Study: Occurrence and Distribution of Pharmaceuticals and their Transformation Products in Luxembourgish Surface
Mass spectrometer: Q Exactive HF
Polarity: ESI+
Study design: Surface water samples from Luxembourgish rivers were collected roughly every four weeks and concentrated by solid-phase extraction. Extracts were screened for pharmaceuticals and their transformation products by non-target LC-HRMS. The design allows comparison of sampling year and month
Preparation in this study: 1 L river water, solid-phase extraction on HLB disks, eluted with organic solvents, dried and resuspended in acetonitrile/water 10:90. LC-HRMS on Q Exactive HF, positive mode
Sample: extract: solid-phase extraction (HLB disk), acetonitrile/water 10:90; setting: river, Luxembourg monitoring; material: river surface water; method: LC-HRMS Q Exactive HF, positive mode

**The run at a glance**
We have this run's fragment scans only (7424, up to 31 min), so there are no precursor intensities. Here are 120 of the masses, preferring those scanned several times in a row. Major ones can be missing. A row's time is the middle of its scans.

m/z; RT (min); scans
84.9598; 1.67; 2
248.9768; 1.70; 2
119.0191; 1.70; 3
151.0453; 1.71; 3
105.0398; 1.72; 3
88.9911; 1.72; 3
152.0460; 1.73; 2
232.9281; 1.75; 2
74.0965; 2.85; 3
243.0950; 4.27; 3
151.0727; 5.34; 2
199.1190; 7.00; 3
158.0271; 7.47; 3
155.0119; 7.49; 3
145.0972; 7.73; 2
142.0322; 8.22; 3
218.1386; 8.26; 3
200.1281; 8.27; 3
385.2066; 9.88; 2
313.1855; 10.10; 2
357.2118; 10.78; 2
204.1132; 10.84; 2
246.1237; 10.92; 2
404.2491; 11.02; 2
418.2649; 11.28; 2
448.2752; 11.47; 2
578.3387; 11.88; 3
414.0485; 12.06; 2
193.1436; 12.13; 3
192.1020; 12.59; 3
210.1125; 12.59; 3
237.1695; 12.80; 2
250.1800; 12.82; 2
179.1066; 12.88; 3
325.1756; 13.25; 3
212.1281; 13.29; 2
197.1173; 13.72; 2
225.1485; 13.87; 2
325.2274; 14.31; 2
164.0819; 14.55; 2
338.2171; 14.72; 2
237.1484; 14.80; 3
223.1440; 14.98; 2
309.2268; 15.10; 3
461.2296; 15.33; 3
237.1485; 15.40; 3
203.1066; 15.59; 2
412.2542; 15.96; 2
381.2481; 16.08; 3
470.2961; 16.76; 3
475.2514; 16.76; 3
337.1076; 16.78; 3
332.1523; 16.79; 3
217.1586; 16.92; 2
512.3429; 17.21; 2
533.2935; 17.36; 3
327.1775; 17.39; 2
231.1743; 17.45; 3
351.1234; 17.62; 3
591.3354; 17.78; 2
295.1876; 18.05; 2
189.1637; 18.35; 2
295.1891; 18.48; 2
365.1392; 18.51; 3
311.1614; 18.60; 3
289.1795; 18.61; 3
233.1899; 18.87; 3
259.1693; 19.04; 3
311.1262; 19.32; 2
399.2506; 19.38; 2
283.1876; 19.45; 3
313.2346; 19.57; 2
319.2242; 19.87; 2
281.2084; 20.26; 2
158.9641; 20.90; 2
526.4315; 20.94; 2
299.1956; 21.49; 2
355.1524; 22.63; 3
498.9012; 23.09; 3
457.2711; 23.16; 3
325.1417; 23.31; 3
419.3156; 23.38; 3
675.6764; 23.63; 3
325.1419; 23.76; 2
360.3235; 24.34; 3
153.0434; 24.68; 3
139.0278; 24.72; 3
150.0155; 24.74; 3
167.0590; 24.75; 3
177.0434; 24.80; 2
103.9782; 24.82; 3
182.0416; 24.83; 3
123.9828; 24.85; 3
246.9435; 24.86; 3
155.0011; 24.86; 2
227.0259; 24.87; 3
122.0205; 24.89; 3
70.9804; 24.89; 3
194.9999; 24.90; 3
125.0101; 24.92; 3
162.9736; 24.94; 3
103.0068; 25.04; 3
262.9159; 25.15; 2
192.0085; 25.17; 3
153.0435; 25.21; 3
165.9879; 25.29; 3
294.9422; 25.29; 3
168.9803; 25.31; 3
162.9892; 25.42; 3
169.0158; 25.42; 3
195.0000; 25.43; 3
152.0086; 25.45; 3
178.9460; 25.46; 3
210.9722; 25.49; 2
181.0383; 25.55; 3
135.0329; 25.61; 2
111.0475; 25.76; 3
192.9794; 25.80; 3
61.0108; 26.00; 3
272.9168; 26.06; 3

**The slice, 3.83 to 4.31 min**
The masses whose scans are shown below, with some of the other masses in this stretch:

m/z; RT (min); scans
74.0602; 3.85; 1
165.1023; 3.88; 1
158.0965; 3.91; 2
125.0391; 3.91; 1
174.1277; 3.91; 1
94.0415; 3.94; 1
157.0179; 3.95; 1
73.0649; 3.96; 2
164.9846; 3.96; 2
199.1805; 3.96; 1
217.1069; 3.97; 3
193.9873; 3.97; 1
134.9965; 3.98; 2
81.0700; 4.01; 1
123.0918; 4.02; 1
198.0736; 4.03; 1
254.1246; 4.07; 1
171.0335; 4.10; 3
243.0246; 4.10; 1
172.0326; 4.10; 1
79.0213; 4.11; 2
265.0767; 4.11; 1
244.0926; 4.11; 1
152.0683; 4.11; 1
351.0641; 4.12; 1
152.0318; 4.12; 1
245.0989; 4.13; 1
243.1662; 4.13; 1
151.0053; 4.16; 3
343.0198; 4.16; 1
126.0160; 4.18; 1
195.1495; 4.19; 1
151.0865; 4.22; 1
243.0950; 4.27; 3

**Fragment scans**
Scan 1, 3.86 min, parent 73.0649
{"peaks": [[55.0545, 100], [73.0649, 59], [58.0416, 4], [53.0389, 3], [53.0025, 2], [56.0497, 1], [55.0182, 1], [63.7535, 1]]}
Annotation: C4H9O+; most likely C4H8O as [M+H]+. No structure assigned. Estimated probability 0.95. Likely class: Organooxygen compounds.
Structure candidates for C4H8O [M+H]+, most likely first: Butanone, CCC(C)=O (47%); 2-methylpropanal, CC(C)C=O (11%); not listed (42%)
Peak formulas, by exact mass: 55.0545 C4H7+ loss of H2O; 73.0649 precursor

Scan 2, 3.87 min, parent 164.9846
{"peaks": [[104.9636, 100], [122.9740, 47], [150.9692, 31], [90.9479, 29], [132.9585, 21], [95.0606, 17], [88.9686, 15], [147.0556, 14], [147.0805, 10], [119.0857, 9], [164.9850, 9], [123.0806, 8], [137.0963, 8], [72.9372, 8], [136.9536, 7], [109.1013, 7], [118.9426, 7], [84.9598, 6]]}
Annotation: Likely iron adduct ion: FeC3H9O4+. Estimated probability 0.97.

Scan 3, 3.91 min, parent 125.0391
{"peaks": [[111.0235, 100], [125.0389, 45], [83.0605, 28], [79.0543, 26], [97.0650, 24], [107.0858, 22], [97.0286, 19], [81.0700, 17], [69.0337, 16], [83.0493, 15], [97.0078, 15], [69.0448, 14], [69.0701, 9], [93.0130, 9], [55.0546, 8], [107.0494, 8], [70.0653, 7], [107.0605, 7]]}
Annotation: Neutral losses: C2H4 to 97.0078.

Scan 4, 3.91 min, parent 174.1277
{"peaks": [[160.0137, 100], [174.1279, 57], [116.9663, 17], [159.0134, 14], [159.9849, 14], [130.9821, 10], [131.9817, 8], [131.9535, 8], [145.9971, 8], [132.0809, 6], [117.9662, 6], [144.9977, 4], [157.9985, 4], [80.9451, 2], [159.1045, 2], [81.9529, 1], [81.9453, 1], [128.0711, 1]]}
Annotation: Tentative composition C12H16N+. Another ion of the same compound would help confirm this. Much of the strong signal is not assigned to this ion.

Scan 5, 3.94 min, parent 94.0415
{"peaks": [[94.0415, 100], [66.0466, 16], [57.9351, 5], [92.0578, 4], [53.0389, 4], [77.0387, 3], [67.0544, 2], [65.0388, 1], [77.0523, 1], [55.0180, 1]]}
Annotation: Neutral losses: CO to 66.0466. Fragments with one fitting formula: 77.0387 C6H5+, 65.0388 C5H5+, 55.0180 C3H3O+, 53.0389 C4H5+.

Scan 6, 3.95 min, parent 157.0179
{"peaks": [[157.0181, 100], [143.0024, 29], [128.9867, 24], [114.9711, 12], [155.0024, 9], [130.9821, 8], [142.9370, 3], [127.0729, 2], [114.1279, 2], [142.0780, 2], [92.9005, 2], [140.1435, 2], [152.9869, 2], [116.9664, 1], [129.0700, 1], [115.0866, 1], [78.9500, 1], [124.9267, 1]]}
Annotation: Neutral losses: C2H4 to 128.9867, C3H6 to 114.9711.

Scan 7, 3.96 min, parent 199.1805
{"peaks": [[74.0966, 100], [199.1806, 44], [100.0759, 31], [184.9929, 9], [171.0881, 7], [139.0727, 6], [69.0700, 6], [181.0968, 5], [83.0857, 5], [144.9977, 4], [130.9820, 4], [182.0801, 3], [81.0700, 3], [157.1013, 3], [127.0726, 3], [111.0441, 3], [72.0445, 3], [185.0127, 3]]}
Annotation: [M+H]+ of C11H22N2O; a weak lead is 3-cyclohexyl-1,1-diethylurea, CCN(CC)C(=O)NC1CCCCC1 or something close to it. Estimated probability 0.50. Likely class: Organic carbonic acids and derivatives.
Structure candidates for C11H22N2O [M+H]+, most likely first: 3-cyclohexyl-1,1-diethylurea, CCN(CC)C(=O)NC1CCCCC1 (27%); not listed (73%)
Peak formulas, by exact mass: 69.0700 C5H9+; 74.0966 C4H12N+; 83.0857 C6H11+; 100.0759 C5H10NO+ loss of C6H13N; 199.1806 precursor

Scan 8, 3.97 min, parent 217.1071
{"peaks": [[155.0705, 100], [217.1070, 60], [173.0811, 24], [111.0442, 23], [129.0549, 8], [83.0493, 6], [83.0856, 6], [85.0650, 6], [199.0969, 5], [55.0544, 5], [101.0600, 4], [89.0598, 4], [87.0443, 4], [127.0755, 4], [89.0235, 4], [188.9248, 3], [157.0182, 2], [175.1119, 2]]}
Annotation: [M+H]+ of C10H16O5; a weak lead is Lactone G (AA-DEG), O=C1CCCCC(=O)OCCOCCO1 or something close to it. Estimated probability 0.60.
Structure candidates for C10H16O5 [M+H]+, most likely first: Lactone G (AA-DEG), O=C1CCCCC(=O)OCCOCCO1 (46%); not listed (54%)
Peak formulas, by exact mass: 55.0544 C4H7+; 83.0493 C5H7O+; 83.0856 C6H11+; 85.0650 C5H9O+; 101.0600 C5H9O2+; 111.0442 C6H7O2+; 129.0549 C6H9O3+ loss of C4H8O2; 155.0705 C8H11O3+ loss of C2H6O2; 173.0811 C8H13O4+ loss of C2H4O; 199.0969 C10H15O4+ loss of H2O; 217.1070 precursor

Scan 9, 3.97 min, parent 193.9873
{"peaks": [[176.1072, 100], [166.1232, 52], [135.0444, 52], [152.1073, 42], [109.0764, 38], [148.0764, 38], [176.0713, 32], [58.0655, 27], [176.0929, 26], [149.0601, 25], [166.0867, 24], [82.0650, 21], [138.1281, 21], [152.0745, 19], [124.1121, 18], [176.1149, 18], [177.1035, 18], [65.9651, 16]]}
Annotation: Unassigned.

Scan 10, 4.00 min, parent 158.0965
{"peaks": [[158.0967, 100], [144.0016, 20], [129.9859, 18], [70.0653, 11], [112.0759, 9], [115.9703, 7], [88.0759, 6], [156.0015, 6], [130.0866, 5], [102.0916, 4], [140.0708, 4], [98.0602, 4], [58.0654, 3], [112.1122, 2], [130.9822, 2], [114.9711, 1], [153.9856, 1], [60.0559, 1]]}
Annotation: Tentative composition C11H12N+. This spectrum alone may not be enough to confirm it.

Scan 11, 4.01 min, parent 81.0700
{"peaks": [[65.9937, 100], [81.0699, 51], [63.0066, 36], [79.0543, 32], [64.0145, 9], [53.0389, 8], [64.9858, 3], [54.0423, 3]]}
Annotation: Composition C6H9+; not identified further. Possibly formed in the source.

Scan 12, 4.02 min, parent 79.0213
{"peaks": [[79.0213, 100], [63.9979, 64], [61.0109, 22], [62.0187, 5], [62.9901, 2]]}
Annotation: Dimethyl sulfoxide, C[S+](C)[O-]; C2H6OS, [M+H]+. No standard was run. Estimated probability 0.90.
Structure candidates for C2H6OS [M+H]+, most likely first: Dimethyl sulfoxide, C[S+](C)[O-] (90%); not listed (10%)
Peak formulas, by exact mass: 61.0109 C2H5S+ loss of H2O; 79.0213 precursor

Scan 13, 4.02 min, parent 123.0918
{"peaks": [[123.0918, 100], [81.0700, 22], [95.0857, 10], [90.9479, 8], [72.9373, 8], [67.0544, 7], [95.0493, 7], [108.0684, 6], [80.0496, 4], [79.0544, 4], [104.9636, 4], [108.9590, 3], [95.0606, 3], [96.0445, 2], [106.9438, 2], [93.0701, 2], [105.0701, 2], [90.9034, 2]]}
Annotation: Composition C7H11N2+; not identified further. Estimated probability 0.97.
Peak formulas, by exact mass: 67.0544 C5H7+ loss of C2H4N2; 79.0544 C6H7+ loss of CH4N2; 80.0496 C5H6N+ loss of C2H5N; 81.0700 C6H9+ loss of CH2N2; 95.0606 C5H7N2+ loss of C2H4; 108.0684 C6H8N2+•; 123.0918 precursor

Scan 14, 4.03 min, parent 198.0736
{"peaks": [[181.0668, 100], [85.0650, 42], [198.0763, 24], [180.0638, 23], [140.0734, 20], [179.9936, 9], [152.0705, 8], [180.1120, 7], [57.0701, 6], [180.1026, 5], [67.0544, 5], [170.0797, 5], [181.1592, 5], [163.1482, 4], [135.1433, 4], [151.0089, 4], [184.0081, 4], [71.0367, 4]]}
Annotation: Tentative composition C7H13NNaO4+.

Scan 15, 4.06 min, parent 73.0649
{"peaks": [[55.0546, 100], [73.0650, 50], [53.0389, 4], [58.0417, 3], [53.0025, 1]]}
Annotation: C4H9O+; most likely C4H8O as [M+H]+. No structure assigned. Estimated probability 0.95. Likely class: Organooxygen compounds.
Structure candidates for C4H8O [M+H]+, most likely first: Butanone, CCC(C)=O (47%); 2-methylpropanal, CC(C)C=O (11%); not listed (42%)
Peak formulas, by exact mass: 55.0546 C4H7+ loss of H2O; 73.0650 precursor

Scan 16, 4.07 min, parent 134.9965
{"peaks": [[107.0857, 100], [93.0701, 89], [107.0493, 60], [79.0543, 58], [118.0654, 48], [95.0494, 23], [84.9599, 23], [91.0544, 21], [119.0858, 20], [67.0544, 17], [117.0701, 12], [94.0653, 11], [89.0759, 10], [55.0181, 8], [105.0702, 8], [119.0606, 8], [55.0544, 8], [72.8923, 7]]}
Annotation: Likely inorganic or metal-containing ion. This scan alone may not settle the call. Estimated probability 0.78.

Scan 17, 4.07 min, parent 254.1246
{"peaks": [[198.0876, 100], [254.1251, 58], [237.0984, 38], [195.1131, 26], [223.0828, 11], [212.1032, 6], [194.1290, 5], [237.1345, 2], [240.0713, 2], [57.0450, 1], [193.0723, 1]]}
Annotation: C10H16N5O3+; most likely C10H15N5O3 as [M+H]+. No structure assigned. Estimated probability 0.88.
Peak formulas, by exact mass: 198.0876 C8H12N3O3+ loss of C2H4N2; 212.1032 C9H14N3O3+ loss of CH2N2; 223.0828 C9H11N4O3+ loss of CH5N; 237.0984 C10H13N4O3+ loss of NH3; 254.1251 precursor

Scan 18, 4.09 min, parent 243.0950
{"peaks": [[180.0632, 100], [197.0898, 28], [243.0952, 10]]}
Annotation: [M+H]+ of C8H13F3N2O3; best candidate, uncertain: N(6)-trifluoroacetyl-lysine, NC(CCCCNC(=O)C(F)(F)F)C(=O)O. Estimated probability 0.64. Likely class: Carboxylic acids and derivatives.
Structure candidates for C8H13F3N2O3 [M+H]+, most likely first: N(6)-trifluoroacetyl-lysine, NC(CCCCNC(=O)C(F)(F)F)C(=O)O (64%); not listed (36%)
Peak formulas, by exact mass: 180.0632 C7H9F3NO+ loss of CH5NO2; 197.0898 C7H12F3N2O+ loss of CH2O2; 243.0952 precursor

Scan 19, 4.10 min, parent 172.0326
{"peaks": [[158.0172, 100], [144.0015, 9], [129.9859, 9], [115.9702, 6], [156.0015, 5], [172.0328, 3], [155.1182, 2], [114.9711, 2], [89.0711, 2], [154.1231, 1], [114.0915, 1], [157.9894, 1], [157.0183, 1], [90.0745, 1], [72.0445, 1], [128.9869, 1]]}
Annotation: Likely metal adduct ion. Estimated probability 0.56.

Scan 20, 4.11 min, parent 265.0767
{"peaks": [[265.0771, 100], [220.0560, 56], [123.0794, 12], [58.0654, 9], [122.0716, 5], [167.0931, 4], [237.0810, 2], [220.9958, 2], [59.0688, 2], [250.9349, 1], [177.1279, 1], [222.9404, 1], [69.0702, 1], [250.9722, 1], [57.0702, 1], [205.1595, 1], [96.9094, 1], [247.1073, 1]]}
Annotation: [M+Na]+ of C8H13F3N2O3; best candidate, uncertain: N(6)-trifluoroacetyl-lysine, NC(CCCCNC(=O)C(F)(F)F)C(=O)O. Estimated probability 0.58. Likely class: Carboxylic acids and derivatives. Another ion of the same compound would help confirm this.
Peak formulas, by exact mass: 58.0654 C3H8N+; 220.0560 C7H10F3NNaO2+ loss of CH3NO; 265.0771 precursor

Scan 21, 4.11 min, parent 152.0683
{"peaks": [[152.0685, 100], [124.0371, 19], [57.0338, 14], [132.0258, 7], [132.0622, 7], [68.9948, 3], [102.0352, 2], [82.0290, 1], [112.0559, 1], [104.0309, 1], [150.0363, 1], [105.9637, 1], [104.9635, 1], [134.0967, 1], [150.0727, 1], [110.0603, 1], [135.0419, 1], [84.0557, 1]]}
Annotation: Composition C6H11NNaO2+; not identified further. Another ion of the same compound would help confirm this. Estimated probability 0.93.
Peak formulas, by exact mass: 57.0338 C3H5O+ loss of C3H6NNaO; 68.9948 CH2NaO2+ loss of C5H9N; 82.0290 C4H4NO+; 124.0371 C4H7NNaO2+ loss of C2H4; 152.0685 precursor

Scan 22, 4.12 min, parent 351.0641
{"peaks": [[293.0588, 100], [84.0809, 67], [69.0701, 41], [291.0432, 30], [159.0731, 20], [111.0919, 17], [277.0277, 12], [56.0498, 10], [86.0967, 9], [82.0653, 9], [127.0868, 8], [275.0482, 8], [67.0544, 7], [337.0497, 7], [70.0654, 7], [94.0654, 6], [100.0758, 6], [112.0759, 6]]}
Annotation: Formula candidates: C15H15N2O6S+, score 0.37. Neutral losses: C2H4O2 to 291.0432. Fragments with one fitting formula: 127.0868 C6H11N2O+, 112.0759 C6H10NO+, 111.0919 C6H11N2+, 100.0758 C5H10NO+, 94.0654 C6H8N+, 86.0967 C5H12N+, 84.0809 C5H10N+, 82.0653 C5H8N+, 70.0654 C4H8N+, 69.0701 C5H9+, 67.0544 C5H7+, 56.0498 C3H6N+.

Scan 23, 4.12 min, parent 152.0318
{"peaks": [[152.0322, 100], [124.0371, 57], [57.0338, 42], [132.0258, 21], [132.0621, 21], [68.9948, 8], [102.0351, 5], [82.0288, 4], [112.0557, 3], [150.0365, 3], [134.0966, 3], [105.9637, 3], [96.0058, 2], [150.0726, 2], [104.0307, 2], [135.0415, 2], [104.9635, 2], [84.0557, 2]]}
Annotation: Composition C5H7NNaO3+; not identified further. Another ion of the same compound would help confirm this. Estimated probability 0.94.
Peak formulas, by exact mass: 57.0338 C3H5O+ loss of C2H2NNaO2; 68.9948 CH2NaO2+ loss of C4H5NO; 82.0288 C4H4NO+ loss of CH3NaO2; 96.0058 C2H3NNaO2+ loss of C3H4O; 124.0371 C4H7NNaO2+ loss of CO; 152.0322 precursor

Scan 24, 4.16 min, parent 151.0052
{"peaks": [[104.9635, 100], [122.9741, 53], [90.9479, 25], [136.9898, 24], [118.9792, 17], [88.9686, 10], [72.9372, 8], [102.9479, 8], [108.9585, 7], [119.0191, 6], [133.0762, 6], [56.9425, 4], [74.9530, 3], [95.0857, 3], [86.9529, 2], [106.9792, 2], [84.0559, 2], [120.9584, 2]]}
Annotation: Likely inorganic or metal-containing ion. Estimated probability 0.80.

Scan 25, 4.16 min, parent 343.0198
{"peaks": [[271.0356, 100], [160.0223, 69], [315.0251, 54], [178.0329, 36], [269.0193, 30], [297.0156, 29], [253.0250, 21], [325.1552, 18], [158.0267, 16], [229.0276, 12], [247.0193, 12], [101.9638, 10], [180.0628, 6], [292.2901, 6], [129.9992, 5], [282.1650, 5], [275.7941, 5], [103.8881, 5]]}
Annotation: Neutral losses: CO to 315.0251, CH2O2 to 297.0156, C2H2O3 to 269.0193.

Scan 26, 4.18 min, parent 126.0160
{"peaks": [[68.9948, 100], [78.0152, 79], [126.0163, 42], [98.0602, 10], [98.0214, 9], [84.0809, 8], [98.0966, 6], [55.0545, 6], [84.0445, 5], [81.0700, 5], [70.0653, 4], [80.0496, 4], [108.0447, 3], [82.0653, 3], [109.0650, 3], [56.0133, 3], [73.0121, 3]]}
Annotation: No annotation.

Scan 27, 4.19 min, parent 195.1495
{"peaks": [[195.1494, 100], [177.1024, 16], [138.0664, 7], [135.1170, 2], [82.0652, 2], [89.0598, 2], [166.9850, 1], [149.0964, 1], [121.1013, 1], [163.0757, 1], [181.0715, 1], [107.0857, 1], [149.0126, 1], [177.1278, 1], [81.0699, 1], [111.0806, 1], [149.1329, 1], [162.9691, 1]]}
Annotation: Tentative composition C11H19N2O+. This spectrum alone may not be enough to confirm it.

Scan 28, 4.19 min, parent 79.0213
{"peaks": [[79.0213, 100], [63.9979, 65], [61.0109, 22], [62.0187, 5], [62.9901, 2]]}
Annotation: Dimethyl sulfoxide, C[S+](C)[O-]; C2H6OS, [M+H]+. No standard was run. Estimated probability 0.90.
Structure candidates for C2H6OS [M+H]+, most likely first: Dimethyl sulfoxide, C[S+](C)[O-] (90%); not listed (10%)
Peak formulas, by exact mass: 61.0109 C2H5S+ loss of H2O; 79.0213 precursor

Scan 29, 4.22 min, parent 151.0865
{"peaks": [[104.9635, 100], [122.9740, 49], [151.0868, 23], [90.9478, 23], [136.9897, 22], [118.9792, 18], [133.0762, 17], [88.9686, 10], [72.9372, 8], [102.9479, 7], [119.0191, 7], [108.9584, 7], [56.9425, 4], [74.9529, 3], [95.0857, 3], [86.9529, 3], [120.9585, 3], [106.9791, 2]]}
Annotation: Composition C8H11N2O+; not identified further. Another ion of the same compound would help confirm this. Much of the strong signal is not assigned to this ion.

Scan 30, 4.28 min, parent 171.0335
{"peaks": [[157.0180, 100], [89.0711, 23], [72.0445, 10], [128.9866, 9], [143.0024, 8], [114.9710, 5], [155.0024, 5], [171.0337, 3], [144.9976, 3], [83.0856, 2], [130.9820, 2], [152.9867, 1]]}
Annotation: Likely calcium adduct ion: CaC7H10NNa+. Estimated probability 0.72.

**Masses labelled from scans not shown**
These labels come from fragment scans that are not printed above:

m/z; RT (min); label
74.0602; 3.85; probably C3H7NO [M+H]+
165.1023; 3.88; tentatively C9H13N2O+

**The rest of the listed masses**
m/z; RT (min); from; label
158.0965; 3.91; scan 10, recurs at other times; tentatively C11H12N+ (perhaps background, or a peak's tail)
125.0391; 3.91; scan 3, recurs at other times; no label (perhaps background, or a peak's tail)
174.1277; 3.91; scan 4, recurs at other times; tentatively C12H16N+ (the spectrum may be mixed) (perhaps background, or a peak's tail)
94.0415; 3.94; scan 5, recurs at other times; no label (perhaps background, or a peak's tail)
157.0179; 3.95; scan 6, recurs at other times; no label (perhaps background, or a peak's tail)
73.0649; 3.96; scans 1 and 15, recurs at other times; probably C4H8O [M+H]+ (perhaps background, or a peak's tail)
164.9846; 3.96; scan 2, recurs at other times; probably an iron adduct ion (perhaps background, or a peak's tail)
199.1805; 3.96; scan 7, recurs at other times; tentatively 3-cyclohexyl-1,1-diethylurea or an isomer, C11H22N2O [M+H]+ (perhaps background, or a peak's tail)
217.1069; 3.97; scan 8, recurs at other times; tentatively Lactone G (AA-DEG) or an isomer, C10H16O5 [M+H]+, usually a lab contaminant (perhaps background, or a peak's tail)
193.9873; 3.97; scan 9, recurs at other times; no label (perhaps background, or a peak's tail)
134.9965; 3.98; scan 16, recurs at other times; probably an inorganic or metal-containing ion (perhaps background, or a peak's tail)
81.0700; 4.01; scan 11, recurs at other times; probably C6H9+ (perhaps background, or a peak's tail)
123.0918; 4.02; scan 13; C7H11N2+
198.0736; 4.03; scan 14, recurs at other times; tentatively C7H13NNaO4+ (perhaps background, or a peak's tail)
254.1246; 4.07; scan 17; probably C10H15N5O3 [M+H]+
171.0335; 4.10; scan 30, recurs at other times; probably a calcium adduct ion (perhaps background, or a peak's tail)
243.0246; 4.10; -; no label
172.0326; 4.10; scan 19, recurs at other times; probably a metal adduct ion (perhaps background, or a peak's tail)
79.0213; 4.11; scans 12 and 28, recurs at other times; Dimethyl sulfoxide, C2H6OS [M+H]+, usually a lab contaminant (perhaps background, or a peak's tail)
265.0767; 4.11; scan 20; tentatively N(6)-trifluoroacetyl-lysine, C8H13F3N2O3 [M+Na]+
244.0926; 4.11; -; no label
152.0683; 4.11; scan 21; probably C6H11NNaO2+
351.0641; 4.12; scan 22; no label
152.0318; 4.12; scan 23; probably C5H7NNaO3+
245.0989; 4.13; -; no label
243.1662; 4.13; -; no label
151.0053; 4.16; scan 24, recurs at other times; probably an inorganic or metal-containing ion (perhaps background, or a peak's tail)
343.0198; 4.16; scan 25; no label
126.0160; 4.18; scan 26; no label
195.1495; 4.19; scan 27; tentatively C11H19N2O+
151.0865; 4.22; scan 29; probably C8H11N2O+ (the spectrum may be mixed)
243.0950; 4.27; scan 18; tentatively N(6)-trifluoroacetyl-lysine, C8H13F3N2O3 [M+H]+